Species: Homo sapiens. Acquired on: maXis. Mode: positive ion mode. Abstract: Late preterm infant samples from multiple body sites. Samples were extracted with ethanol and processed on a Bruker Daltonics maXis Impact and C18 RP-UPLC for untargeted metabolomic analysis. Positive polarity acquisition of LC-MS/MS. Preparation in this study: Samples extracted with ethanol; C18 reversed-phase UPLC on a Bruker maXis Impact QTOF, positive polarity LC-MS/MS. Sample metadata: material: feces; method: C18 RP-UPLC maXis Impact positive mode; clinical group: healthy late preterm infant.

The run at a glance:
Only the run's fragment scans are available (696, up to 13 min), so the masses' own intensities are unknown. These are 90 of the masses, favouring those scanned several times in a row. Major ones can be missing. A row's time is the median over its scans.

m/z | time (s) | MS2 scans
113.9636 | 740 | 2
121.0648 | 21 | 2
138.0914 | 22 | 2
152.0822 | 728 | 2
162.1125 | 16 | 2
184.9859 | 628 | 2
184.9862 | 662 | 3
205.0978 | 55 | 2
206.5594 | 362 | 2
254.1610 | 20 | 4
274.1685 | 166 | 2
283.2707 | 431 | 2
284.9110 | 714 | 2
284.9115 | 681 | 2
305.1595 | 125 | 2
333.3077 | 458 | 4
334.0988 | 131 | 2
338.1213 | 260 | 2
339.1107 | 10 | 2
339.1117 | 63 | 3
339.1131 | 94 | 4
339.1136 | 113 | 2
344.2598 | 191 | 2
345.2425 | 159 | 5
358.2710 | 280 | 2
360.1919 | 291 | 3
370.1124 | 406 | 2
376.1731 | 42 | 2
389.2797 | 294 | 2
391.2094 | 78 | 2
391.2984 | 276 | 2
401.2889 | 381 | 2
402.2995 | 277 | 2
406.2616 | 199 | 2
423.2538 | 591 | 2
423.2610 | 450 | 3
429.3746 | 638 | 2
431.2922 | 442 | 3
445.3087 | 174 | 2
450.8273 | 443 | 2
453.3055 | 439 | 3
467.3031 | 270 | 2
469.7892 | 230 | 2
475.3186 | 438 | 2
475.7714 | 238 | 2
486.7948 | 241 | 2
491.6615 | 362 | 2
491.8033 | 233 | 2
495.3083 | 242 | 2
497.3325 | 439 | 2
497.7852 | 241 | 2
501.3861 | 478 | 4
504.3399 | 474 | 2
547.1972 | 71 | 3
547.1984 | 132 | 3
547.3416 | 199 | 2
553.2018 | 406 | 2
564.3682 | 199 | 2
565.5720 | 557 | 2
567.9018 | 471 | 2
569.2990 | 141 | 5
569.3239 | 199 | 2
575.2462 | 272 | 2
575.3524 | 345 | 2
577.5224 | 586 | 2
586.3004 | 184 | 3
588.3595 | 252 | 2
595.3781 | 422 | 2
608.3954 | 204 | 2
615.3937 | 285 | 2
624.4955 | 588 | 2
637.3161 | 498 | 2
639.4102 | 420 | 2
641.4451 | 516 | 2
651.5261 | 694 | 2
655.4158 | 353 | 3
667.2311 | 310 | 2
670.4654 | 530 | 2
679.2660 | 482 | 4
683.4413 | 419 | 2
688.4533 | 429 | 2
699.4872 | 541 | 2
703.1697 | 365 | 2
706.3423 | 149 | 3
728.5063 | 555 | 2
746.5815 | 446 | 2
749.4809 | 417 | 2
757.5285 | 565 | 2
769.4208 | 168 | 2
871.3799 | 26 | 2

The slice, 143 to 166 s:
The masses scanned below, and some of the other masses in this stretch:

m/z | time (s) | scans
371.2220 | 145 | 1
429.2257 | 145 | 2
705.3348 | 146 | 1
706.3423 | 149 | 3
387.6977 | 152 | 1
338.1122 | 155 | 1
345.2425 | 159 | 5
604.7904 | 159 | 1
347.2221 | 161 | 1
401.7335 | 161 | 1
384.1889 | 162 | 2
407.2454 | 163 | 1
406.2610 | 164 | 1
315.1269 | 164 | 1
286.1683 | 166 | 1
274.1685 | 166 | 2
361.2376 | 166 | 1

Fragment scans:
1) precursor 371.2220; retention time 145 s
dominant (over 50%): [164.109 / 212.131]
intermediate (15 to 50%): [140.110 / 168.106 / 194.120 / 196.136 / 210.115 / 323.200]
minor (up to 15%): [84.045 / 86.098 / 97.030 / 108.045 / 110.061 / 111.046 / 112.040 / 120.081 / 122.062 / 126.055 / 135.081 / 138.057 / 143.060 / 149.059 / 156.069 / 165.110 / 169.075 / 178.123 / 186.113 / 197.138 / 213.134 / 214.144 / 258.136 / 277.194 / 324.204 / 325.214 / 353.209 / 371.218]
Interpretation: Best ion formula, uncertain: C18H31N2O6+. (p = 0.78).
Peak assignments:
  m/z 84.045 C4H6NO+
  m/z 86.098 C5H12N+
  m/z 97.030 C5H5O2+
  m/z 108.045 C6H6NO+
  m/z 110.061 C6H8NO+
  m/z 111.046 C6H7O2+
  m/z 112.040 C5H6NO2+
  m/z 120.081 C8H10N+
  m/z 122.062 C7H8NO+
  m/z 126.055 C6H8NO2+
  m/z 135.081 C9H11O+
  m/z 138.057 C7H8NO2+
  m/z 143.060 C9H7N2+
  m/z 149.059 C9H9O2+
  m/z 164.109 C10H14NO+
  m/z 169.075 C11H9N2+
  m/z 178.123 C11H16NO+
  m/z 186.113 C9H16NO3+
  m/z 194.120 C11H16NO2+
  m/z 196.136 C11H18NO2+
  m/z 210.115 C11H16NO3+
  m/z 212.131 C11H18NO3+
  m/z 214.144 C11H20NO3+
  m/z 258.136 C12H20NO5+
  m/z 277.194 C16H25N2O2+ (loss of C2H6O4)
  m/z 323.200 C17H27N2O4+ (loss of CH4O2)
  m/z 325.214 C17H29N2O4+ (loss of CH2O2)
  m/z 353.209 C18H29N2O5+ (loss of H2O)
  m/z 371.218 C18H31N2O6+ (precursor)

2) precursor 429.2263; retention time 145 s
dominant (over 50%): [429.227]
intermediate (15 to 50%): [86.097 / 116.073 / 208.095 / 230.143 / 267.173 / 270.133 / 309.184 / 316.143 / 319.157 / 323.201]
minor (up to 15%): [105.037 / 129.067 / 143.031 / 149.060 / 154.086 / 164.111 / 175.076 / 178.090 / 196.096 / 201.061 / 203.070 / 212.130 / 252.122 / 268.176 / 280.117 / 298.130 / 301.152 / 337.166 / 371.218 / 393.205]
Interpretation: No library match. Formula: undetermined. Losses from the precursor: 2 H2O to 393.205, C6H10O5 to 267.173. By mass alone: 86.097 C5H12N+.

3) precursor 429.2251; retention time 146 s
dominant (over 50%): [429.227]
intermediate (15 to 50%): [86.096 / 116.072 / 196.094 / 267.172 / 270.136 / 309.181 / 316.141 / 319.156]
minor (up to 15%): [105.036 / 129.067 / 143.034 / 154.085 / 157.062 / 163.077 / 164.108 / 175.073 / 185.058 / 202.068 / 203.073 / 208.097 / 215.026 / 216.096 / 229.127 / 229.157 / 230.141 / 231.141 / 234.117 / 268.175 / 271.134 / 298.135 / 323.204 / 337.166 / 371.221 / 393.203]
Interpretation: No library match. Formula: undetermined. Losses from the precursor: 2 H2O to 393.203, C6H10O5 to 267.172. By mass alone: 116.072 C5H10NO2+, 86.096 C5H12N+.

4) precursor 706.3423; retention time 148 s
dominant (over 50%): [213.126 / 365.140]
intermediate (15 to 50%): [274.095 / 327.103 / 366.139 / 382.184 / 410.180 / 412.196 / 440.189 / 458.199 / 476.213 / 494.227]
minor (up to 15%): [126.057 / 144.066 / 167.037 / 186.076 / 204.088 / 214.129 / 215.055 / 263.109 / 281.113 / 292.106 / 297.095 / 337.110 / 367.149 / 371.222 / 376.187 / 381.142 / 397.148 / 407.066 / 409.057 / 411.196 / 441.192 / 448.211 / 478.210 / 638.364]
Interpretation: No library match. Candidate ion formulas, none certain: C36H52NO13+ 0.17.

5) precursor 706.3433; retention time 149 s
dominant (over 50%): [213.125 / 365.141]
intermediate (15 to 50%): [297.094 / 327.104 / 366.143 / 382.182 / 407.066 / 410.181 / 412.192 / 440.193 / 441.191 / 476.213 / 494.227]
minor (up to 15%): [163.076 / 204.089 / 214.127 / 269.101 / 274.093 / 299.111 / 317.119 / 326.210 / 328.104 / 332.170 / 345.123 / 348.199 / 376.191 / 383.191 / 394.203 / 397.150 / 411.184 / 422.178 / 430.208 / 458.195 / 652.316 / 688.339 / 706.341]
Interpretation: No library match. Candidate ion formulas, none certain: C36H52NO13+ 0.14.

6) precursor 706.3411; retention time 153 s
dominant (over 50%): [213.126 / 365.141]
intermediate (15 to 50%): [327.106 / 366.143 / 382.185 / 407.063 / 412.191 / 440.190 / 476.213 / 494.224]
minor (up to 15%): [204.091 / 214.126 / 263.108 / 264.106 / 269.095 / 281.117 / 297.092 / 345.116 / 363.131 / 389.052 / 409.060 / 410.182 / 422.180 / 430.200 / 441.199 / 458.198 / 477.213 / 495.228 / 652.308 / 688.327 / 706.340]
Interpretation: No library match. Candidate ion formulas, none certain: C43H48NO8+ 0.42.

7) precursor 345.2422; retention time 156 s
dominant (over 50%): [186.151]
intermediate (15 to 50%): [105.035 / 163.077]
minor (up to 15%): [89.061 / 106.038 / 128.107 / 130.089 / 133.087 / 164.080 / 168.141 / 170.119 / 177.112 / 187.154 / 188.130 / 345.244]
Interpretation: C17H33N2O5+; most likely C17H32N2O5 as [M+H]+. No structure assigned. (p = 0.88).
Peak assignments:
  m/z 105.035 C7H5O+
  m/z 163.077 C10H11O2+
  m/z 186.151 C10H20NO2+

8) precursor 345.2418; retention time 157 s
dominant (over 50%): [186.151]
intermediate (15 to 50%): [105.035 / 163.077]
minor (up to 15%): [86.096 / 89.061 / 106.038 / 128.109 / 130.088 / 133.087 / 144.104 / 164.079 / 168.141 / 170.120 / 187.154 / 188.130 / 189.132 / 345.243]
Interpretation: C17H33N2O5+; most likely C17H32N2O5 as [M+H]+. No structure assigned. (p = 0.88). Likely class: Carboxylic acids and derivatives.
Peak assignments:
  m/z 105.035 C7H5O+
  m/z 128.109 C7H14NO+
  m/z 163.077 C10H11O2+
  m/z 170.120 C9H16NO2+
  m/z 186.151 C10H20NO2+
  m/z 345.243 C17H33N2O5+ (precursor)

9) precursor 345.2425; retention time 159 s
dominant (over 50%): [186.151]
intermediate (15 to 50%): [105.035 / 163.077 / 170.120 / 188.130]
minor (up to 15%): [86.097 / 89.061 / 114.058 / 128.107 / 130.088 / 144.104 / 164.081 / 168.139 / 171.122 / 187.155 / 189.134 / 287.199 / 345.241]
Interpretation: C17H33N2O5+; most likely C17H32N2O5 as [M+H]+. No structure assigned. (p = 0.88). Likely class: Carboxylic acids and derivatives.
Peak assignments:
  m/z 105.035 C7H5O+
  m/z 128.107 C7H14NO+
  m/z 163.077 C10H11O2+
  m/z 170.120 C9H16NO2+
  m/z 186.151 C10H20NO2+
  m/z 345.241 C17H33N2O5+ (precursor)

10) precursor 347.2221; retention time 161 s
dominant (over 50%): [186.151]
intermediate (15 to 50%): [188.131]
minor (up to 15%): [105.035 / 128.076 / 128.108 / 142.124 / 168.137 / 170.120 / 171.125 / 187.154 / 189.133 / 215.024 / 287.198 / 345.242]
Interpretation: C16H31N2O6+; most likely C16H30N2O6 as [M+H]+. No structure assigned. (p = 0.88). Likely class: Carboxylic acids and derivatives. This scan alone may not settle the call.
Peak assignments:
  m/z 128.108 C7H14NO+
  m/z 170.120 C9H16NO2+
  m/z 186.151 C10H20NO2+

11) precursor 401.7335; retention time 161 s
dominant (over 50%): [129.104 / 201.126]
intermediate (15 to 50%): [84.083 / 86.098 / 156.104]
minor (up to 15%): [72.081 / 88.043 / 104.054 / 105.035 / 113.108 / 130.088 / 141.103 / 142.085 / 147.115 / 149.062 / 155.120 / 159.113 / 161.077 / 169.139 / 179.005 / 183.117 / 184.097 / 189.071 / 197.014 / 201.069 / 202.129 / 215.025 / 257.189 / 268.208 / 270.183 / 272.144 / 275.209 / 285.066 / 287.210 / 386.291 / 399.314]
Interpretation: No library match. Formula: undetermined. By mass alone: 156.104 C8H14NO2+, 155.120 C8H15N2O+, 129.104 C6H13N2O+, 113.108 C6H13N2+, 86.098 C5H12N+, 84.083 C5H10N+.

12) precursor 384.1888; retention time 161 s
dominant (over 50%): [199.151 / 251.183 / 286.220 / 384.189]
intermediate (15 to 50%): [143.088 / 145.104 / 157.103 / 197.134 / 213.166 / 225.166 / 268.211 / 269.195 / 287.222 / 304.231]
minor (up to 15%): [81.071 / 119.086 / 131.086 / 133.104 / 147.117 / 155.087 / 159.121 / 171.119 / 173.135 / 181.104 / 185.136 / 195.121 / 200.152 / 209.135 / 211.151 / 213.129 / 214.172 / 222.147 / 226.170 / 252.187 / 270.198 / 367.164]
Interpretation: C19H30NO5S+; most likely C19H29NO5S as [M+H]+. No structure assigned. (p = 0.87).
Peak assignments:
  m/z 81.071 C6H9+
  m/z 119.086 C9H11+
  m/z 131.086 C10H11+
  m/z 133.104 C7H17S+
  m/z 143.088 C8H15S+
  m/z 145.104 C8H17S+
  m/z 147.117 C11H15+
  m/z 155.087 C12H11+
  m/z 157.103 C12H13+
  m/z 159.121 C9H19S+
  m/z 173.135 C10H21S+
  m/z 181.104 C11H17S+
  m/z 185.136 C11H21S+
  m/z 195.121 C12H19S+
  m/z 197.134 C15H17+
  m/z 199.151 C12H23S+
  m/z 222.147 C13H20NO2+
  m/z 251.183 C16H27S+
  m/z 268.211 C16H30NS+
  m/z 269.195 C16H29OS+
  m/z 286.220 C19H28NO+ (loss of H2O4S)
  m/z 304.231 C19H30NO2+ (loss of SO3)
  m/z 384.189 C19H30NO5S+ (precursor)

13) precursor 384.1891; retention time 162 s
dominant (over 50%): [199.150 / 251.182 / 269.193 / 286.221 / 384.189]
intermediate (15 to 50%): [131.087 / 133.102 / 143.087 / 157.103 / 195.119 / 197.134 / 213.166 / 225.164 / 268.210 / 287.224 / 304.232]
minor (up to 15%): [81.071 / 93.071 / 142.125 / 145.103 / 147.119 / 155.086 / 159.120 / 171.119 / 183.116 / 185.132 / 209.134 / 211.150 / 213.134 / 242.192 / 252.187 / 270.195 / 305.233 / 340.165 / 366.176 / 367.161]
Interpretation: C19H30NO5S+; most likely C19H29NO5S as [M+H]+. No structure assigned. (p = 0.86). Likely class: Steroids and steroid derivatives.
Peak assignments:
  m/z 81.071 C6H9+
  m/z 93.071 C7H9+
  m/z 131.087 C10H11+
  m/z 133.102 C10H13+
  m/z 143.087 C11H11+
  m/z 147.119 C8H19S+
  m/z 155.086 C12H11+
  m/z 159.120 C9H19S+
  m/z 183.116 C14H15+
  m/z 185.132 C14H17+
  m/z 197.134 C15H17+
  m/z 209.134 C16H17+
  m/z 225.164 C17H21+
  m/z 251.182 C16H27S+
  m/z 268.210 C16H30NS+
  m/z 269.193 C16H29OS+
  m/z 366.176 C19H28NO4S+ (loss of H2O)
  m/z 367.161 C19H27O5S+ (loss of NH3)
  m/z 384.189 C19H30NO5S+ (precursor)

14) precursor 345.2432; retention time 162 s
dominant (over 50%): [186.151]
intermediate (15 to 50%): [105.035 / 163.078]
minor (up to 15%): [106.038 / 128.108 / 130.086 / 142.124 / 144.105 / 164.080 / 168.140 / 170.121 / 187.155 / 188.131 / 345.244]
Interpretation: C17H33N2O5+; most likely C17H32N2O5 as [M+H]+. No structure assigned. (p = 0.88). Likely class: Carboxylic acids and derivatives.
Peak assignments:
  m/z 105.035 C7H5O+
  m/z 186.151 C10H20NO2+

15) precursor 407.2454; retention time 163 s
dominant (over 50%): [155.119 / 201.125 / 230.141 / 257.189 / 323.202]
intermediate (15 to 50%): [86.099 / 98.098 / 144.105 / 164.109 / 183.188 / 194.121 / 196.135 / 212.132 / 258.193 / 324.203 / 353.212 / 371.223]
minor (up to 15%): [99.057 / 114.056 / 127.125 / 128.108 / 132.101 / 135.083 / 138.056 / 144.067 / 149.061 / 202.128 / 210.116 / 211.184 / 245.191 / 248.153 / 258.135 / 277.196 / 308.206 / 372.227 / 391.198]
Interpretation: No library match. Formula: undetermined. Losses from the precursor: 2 H2O to 371.223, 3 H2O to 353.212, C6H10O5 to 245.191. By mass alone: 114.056 C5H8NO2+, 99.057 C4H7N2O+, 98.098 C6H12N+.

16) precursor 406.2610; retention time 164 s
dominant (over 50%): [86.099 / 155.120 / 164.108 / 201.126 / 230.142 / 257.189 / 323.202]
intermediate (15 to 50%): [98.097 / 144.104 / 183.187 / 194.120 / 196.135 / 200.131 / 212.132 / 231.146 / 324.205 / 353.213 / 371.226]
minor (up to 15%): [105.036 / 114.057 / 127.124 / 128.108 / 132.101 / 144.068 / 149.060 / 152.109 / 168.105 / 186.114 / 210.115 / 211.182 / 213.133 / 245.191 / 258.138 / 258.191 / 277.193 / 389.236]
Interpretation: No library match. Formula: undetermined. Losses from the precursor: NH3 to 389.236, H2O + NH3 to 371.226. By mass alone: 152.109 C9H14NO+, 127.124 C7H15N2+, 114.057 C5H8NO2+, 98.097 C6H12N+.

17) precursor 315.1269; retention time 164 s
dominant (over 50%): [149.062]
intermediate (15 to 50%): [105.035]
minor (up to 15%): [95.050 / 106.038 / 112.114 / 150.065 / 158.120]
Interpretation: [M+H]+ of C18H18O5; probably Diethylene glycol dibenzoate, O=C(OCCOCCOC(=O)c1ccccc1)c1ccccc1 or a near isomer. (p = 0.89).
Peak assignments:
  m/z 105.035 C7H5O+
  m/z 149.062 C9H9O2+
Ranked candidates for C18H18O5 [M+H]+:
  Diethylene glycol dibenzoate, O=C(OCCOCCOC(=O)c1ccccc1)c1ccccc1 0.48
  not listed 0.52

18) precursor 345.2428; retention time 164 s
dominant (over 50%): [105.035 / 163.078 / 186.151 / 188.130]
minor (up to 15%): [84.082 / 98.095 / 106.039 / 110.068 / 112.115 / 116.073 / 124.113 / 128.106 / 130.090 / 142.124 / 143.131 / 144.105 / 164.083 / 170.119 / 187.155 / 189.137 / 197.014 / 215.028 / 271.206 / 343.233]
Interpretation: C17H33N2O5+; most likely C17H32N2O5 as [M+H]+. No structure assigned. (p = 0.82). Likely class: Carboxylic acids and derivatives. This scan alone may not settle the call.
Peak assignments:
  m/z 105.035 C7H5O+
  m/z 124.113 C8H14N+
  m/z 128.106 C7H14NO+
  m/z 142.124 C8H16NO+
  m/z 163.078 C10H11O2+
  m/z 170.119 C9H16NO2+
  m/z 186.151 C10H20NO2+
  m/z 188.130 C9H18NO3+

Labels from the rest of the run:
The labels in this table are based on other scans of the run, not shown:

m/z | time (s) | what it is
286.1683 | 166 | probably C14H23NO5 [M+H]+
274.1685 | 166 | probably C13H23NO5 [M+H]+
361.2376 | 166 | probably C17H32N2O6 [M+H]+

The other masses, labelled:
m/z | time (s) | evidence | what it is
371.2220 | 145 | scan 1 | tentatively C18H31N2O6+
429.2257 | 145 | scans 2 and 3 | not assigned
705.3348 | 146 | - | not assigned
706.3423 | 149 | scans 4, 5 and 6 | not assigned
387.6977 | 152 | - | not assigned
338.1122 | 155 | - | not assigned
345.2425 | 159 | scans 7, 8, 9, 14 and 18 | probably C17H32N2O5 [M+H]+
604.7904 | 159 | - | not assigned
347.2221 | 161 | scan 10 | probably C16H30N2O6 [M+H]+
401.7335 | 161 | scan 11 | not assigned
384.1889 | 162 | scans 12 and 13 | probably C19H29NO5S [M+H]+
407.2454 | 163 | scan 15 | not assigned
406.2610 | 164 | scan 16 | not assigned
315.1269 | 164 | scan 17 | likely Diethylene glycol dibenzoate or an isomer, C18H18O5 [M+H]+, usually a lab contaminant